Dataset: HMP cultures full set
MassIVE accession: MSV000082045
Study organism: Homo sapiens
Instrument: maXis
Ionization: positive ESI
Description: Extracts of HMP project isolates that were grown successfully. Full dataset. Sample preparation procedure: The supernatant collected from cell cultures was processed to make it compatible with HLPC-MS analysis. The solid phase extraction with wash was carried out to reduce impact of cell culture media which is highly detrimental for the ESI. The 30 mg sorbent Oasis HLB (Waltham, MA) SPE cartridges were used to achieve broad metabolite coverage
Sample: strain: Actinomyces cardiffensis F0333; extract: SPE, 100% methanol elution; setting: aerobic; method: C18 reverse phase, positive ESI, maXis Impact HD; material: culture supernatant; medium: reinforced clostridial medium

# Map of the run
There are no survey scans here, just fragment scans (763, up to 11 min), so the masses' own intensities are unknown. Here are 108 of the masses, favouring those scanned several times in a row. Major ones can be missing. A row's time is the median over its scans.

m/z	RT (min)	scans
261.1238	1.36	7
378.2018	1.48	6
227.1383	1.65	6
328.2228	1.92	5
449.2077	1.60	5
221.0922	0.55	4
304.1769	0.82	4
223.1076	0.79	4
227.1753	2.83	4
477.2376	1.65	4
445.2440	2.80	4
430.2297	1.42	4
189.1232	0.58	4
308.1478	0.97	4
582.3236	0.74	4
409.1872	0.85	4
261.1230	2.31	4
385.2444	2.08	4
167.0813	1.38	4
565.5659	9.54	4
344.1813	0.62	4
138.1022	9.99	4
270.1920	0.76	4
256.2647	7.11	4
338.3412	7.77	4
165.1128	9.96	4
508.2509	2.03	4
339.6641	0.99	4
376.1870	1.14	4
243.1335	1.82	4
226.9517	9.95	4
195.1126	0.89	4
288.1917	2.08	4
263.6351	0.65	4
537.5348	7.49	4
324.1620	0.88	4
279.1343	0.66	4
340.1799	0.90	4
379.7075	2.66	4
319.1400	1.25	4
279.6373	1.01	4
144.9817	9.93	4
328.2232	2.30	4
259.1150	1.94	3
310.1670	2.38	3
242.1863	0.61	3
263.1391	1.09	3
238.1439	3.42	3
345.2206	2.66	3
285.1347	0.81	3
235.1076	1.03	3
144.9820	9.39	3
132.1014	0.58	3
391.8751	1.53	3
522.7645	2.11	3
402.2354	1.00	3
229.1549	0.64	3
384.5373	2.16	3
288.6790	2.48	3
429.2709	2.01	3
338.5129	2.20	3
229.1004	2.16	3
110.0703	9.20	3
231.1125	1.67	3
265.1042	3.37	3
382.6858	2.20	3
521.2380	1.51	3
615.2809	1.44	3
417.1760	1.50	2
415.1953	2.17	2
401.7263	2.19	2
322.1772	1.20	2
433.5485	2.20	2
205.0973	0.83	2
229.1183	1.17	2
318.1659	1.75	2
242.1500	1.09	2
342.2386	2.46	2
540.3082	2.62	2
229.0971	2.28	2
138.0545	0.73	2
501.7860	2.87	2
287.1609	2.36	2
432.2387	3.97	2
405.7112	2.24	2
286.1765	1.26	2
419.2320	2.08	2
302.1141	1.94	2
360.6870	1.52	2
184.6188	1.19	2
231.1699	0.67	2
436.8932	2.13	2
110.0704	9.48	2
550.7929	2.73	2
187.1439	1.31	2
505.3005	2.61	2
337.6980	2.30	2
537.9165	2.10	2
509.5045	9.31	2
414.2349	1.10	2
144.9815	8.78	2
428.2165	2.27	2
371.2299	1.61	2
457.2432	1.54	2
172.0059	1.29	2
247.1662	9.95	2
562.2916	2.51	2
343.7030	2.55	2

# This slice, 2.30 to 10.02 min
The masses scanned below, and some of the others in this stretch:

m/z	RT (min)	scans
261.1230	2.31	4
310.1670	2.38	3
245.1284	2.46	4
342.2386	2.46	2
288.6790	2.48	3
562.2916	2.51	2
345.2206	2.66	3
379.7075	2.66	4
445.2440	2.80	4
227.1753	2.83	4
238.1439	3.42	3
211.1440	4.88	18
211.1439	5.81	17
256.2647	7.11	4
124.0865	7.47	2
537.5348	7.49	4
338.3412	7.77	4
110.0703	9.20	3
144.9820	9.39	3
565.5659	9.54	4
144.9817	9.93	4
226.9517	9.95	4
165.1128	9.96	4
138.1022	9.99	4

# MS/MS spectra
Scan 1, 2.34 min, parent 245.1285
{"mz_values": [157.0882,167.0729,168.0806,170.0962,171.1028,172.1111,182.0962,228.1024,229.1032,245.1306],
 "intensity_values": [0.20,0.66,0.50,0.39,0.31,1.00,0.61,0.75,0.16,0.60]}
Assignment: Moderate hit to 1-Ethyl-2,3,4,9-tetrahydro-1H-beta-carboline-3-carboxylic acid, CCC1NC(C(=O)O)Cc2c1[nH]c1ccccc21; C14H16N2O2 as [M+H]+. The formula is firmer than the structure. Compound class: Alkaloids and derivatives > Harmala alkaloids.
Annotated peaks:
  m/z 157.0882 C11H11N+•
  m/z 167.0729 C12H9N+•
  m/z 168.0806 C12H10N+ (loss of C2H7NO2)
  m/z 170.0962 C12H12N+ (loss of C2H5NO2)
  m/z 171.1028 C12H13N+•
  m/z 172.1111 C12H14N+ (loss of C2H3NO2)
  m/z 182.0962 C13H12N+ (loss of CH5NO2)

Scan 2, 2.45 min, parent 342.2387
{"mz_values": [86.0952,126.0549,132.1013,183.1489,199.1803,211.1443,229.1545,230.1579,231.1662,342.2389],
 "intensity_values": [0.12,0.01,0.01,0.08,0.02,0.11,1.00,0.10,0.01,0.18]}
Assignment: Putatively diprotin A (C17H31N3O4, [M+H]+): CCC(C)C(N)C(=O)N1CCCC1C(=O)NC(C(=O)O)C(C)CC A positional isomer or stereoisomer could give the same spectrum. Compound class: Organic acids and derivatives / Carboxylic acids and derivatives.
Annotated peaks:
  m/z 86.0952 C5H12N+
  m/z 126.0549 C6H8NO2+
  m/z 132.1013 C6H14NO2+
  m/z 183.1489 C10H19N2O+
  m/z 211.1443 C11H19N2O2+
  m/z 229.1545 C11H21N2O3+
  m/z 342.2389 precursor

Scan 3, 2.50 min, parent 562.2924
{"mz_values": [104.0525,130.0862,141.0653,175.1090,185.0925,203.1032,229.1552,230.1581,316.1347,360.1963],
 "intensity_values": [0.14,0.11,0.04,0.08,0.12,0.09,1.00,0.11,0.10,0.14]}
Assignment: Likely formula C24H43N5O8S ([M+H]+, ion C24H44N5O8S+). Estimated probability 0.91.
Annotated peaks:
  m/z 104.0525 C4H10NS+
  m/z 130.0862 C6H12NO2+
  m/z 185.0925 C8H13N2O3+
  m/z 229.1552 C11H21N2O3+
  m/z 360.1963 C21H30NO2S+

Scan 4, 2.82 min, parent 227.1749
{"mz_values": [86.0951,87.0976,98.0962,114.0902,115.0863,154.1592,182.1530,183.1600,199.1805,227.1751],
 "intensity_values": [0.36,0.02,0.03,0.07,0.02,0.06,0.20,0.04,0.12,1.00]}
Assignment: Likely formula C12H22N2O2 ([M+H]+, ion C12H23N2O2+). Estimated probability 0.96. Class: Carboxylic acids and derivatives.
Possible structures for C12H22N2O2 [M+H]+ (probability):
  Cyclo(L-leucyl-leucyl), CC(C)CC1NC(=O)C(CC(C)C)NC1=O (51%)
  Cyclo-(Leu-Ile), CCC(C)C1N=C(O)C(CC(C)C)N=C1O (4%)
  not listed (45%)
Annotated peaks:
  m/z 86.0951 C5H12N+
  m/z 98.0962 C6H12N+
  m/z 114.0902 C6H12NO+
  m/z 115.0863 C5H11N2O+
  m/z 154.1592 C10H20N+ (loss of C2H3NO2)
  m/z 182.1530 C11H20NO+ (loss of CH3NO)
  m/z 199.1805 C11H23N2O+ (loss of CO)
  m/z 227.1751 precursor

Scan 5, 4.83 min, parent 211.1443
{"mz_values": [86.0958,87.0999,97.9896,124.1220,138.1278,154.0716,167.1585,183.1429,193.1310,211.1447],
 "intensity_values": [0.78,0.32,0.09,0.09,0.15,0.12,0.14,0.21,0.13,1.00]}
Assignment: The ion is C11H19N2O2+. Estimated probability 0.99. Class: Carboxylic acids and derivatives.
Possible structures for C11H18N2O2 [M+H]+ (probability):
  Cyclo(proline-leucine), CC(C)CC1NC(=O)C2CCCN2C1=O (9%)
  CCCCC1NC(=O)C2CCCN2C1=O (3%)
  not listed (88%)
Annotated peaks:
  m/z 86.0958 C5H12N+
  m/z 138.1278 C9H16N+ (loss of C2H3NO2)
  m/z 193.1310 C11H17N2O+ (loss of H2O)
  m/z 211.1447 precursor

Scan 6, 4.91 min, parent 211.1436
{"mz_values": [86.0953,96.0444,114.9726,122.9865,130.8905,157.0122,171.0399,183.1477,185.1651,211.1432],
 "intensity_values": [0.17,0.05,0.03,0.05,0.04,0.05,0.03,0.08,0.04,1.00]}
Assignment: Likely formula C11H18N2O2 ([M+H]+, ion C11H19N2O2+). Estimated probability 0.95. Class: Carboxylic acids and derivatives.
Possible structures for C11H18N2O2 [M+H]+ (probability):
  Cyclo(proline-leucine), CC(C)CC1NC(=O)C2CCCN2C1=O (34%)
  not listed (66%)
Annotated peaks:
  m/z 86.0953 C5H12N+
  m/z 96.0444 C5H6NO+
  m/z 183.1477 C10H19N2O+ (loss of CO)
  m/z 211.1432 precursor

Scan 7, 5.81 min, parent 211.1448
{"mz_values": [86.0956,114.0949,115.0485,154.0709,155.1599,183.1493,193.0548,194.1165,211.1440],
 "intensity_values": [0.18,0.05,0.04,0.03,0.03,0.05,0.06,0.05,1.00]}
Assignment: The ion is C11H19N2O2+. Estimated probability 0.96.
Possible structures for C11H18N2O2 [M+H]+ (probability):
  Cyclo(proline-leucine), CC(C)CC1NC(=O)C2CCCN2C1=O (14%)
  CCCCC1NC(=O)C2CCCN2C1=O (12%)
  not listed (74%)
Annotated peaks:
  m/z 86.0956 C5H12N+
  m/z 115.0485 C4H7N2O2+ (loss of C7H12)
  m/z 183.1493 C10H19N2O+ (loss of CO)
  m/z 194.1165 C11H16NO2+ (loss of NH3)
  m/z 211.1440 precursor

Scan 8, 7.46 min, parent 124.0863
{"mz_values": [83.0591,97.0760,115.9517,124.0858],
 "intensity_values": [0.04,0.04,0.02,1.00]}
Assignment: The ion is C6H10N3+. Estimated probability 0.99.
Annotated peaks:
  m/z 83.0591 C4H7N2+ (loss of C2H3N)
  m/z 97.0760 C5H9N2+ (loss of HCN)
  m/z 124.0858 precursor

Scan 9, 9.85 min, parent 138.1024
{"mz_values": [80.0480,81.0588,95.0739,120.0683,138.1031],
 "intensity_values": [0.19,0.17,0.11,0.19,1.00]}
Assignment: Likely formula C7H11N3 ([M+H]+, ion C7H12N3+). Estimated probability 0.93.
Possible structures for C7H11N3 [M+H]+ (probability):
  4-but-2-en-2-yl-1-methyltriazole, CC=C(C)c1cn(C)nn1 (10%)
  4-(cyclopropylmethyl)-1-methyltriazole, Cn1cc(CC2CC2)nn1 (5%)
  2-methyl-4,5,6,7-tetrahydropyrazolo[4,3-c]pyridine, Cn1cc2c(n1)CCNC2 (4%)
  not listed (81%)
Annotated peaks:
  m/z 80.0480 C5H6N+ (loss of C2H6N2)
  m/z 138.1031 precursor

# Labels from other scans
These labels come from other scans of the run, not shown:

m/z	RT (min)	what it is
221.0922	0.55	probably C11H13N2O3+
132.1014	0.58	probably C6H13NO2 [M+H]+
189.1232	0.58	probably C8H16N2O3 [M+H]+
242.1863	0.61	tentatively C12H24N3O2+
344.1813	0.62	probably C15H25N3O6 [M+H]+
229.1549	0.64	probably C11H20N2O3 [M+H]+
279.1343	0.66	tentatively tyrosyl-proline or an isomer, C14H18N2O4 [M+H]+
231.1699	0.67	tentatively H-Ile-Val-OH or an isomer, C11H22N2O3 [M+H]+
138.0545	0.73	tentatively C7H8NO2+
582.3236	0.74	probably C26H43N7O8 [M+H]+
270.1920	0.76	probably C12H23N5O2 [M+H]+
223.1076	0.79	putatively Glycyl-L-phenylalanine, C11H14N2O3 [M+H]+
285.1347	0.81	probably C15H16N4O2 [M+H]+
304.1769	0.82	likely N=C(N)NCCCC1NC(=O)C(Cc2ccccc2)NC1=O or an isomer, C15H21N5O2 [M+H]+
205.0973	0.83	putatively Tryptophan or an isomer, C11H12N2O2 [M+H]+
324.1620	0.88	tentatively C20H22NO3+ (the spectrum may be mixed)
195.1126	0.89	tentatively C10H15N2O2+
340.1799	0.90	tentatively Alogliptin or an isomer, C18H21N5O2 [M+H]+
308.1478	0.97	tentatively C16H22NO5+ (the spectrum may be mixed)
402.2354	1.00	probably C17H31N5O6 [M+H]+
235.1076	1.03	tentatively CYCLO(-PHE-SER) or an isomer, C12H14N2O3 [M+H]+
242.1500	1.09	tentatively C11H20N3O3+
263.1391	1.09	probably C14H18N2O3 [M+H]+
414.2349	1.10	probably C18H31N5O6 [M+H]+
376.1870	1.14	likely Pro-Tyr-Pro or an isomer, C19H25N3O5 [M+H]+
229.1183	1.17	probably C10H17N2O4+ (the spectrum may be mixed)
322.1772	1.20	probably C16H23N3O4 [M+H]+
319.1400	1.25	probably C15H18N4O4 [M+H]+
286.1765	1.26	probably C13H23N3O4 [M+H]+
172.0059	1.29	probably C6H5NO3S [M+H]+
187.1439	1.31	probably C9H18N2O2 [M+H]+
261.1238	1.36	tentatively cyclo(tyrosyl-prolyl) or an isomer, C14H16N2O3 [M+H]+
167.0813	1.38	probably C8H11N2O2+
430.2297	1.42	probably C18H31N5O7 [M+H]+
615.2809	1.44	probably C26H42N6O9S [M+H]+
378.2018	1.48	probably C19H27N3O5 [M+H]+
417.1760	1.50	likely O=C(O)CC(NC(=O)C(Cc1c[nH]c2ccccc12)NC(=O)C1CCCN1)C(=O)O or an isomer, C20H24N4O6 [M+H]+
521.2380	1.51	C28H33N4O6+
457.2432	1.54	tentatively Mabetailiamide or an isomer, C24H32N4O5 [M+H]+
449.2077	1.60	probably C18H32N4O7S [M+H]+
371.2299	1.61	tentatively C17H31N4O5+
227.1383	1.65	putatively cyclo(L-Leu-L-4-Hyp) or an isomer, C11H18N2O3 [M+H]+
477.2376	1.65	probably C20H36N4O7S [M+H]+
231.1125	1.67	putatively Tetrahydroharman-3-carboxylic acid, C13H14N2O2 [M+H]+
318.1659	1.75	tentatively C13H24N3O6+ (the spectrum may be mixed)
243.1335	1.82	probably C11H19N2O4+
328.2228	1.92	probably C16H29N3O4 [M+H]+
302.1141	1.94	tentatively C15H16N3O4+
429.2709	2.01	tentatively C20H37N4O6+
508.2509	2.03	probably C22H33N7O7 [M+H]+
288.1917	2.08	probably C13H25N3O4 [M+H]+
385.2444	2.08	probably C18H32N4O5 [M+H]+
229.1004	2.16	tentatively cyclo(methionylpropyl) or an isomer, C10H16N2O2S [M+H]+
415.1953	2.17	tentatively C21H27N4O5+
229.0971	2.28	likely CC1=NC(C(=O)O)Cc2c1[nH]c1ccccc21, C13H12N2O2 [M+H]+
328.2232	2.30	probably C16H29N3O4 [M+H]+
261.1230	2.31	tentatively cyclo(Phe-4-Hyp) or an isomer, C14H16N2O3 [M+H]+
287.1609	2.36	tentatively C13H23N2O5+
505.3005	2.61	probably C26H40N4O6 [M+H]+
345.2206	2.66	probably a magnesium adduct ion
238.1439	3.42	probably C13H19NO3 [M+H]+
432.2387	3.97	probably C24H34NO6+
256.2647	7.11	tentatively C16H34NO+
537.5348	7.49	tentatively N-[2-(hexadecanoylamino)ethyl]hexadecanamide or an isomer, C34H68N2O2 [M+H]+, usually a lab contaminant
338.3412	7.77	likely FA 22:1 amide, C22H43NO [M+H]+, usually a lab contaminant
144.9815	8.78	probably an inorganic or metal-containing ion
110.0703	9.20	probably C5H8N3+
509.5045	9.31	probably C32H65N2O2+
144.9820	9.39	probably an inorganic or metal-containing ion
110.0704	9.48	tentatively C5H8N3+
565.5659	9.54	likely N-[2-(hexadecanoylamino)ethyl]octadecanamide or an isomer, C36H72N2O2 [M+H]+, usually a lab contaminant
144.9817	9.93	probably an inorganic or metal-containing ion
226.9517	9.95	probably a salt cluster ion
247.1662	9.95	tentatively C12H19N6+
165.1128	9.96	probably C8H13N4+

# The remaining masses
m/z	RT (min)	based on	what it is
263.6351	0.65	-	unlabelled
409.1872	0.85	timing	probably [2M+H]+ of the molecule that gives 205.0973 (putatively Tryptophan or an isomer)
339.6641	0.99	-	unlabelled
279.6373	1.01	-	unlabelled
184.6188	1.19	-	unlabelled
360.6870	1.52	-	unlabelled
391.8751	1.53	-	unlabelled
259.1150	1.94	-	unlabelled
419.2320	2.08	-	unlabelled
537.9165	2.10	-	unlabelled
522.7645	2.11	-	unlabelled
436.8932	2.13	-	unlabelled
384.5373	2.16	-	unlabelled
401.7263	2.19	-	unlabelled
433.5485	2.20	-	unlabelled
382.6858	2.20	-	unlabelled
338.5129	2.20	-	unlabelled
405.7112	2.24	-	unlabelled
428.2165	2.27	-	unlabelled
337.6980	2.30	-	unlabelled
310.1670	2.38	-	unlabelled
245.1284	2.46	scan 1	tentatively 1-Ethyl-2,3,4,9-tetrahydro-1H-beta-carboline-3-carboxylic acid or an isomer, C14H16N2O2 [M+H]+
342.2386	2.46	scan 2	putatively diprotin A or an isomer, C17H31N3O4 [M+H]+
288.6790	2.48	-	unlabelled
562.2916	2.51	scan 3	probably C24H43N5O8S [M+H]+
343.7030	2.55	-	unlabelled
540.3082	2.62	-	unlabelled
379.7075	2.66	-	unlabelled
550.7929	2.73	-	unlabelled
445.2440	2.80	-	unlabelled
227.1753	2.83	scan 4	probably C12H22N2O2 [M+H]+
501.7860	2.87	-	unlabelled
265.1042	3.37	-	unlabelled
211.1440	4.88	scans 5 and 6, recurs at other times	probably C11H18N2O2 [M+H]+ (perhaps background, or a peak's tail)
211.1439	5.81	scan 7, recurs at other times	C11H19N2O2+ (perhaps background, or a peak's tail)
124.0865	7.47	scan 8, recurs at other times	C6H10N3+ (perhaps background, or a peak's tail)
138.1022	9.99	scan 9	probably C7H11N3 [M+H]+

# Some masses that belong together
- At 0.83 min, 2 masses probably come from one molecule, putatively Tryptophan or an isomer (C11H12N2O2): 205.0973 [M+H]+ and 409.1872 [2M+H]+.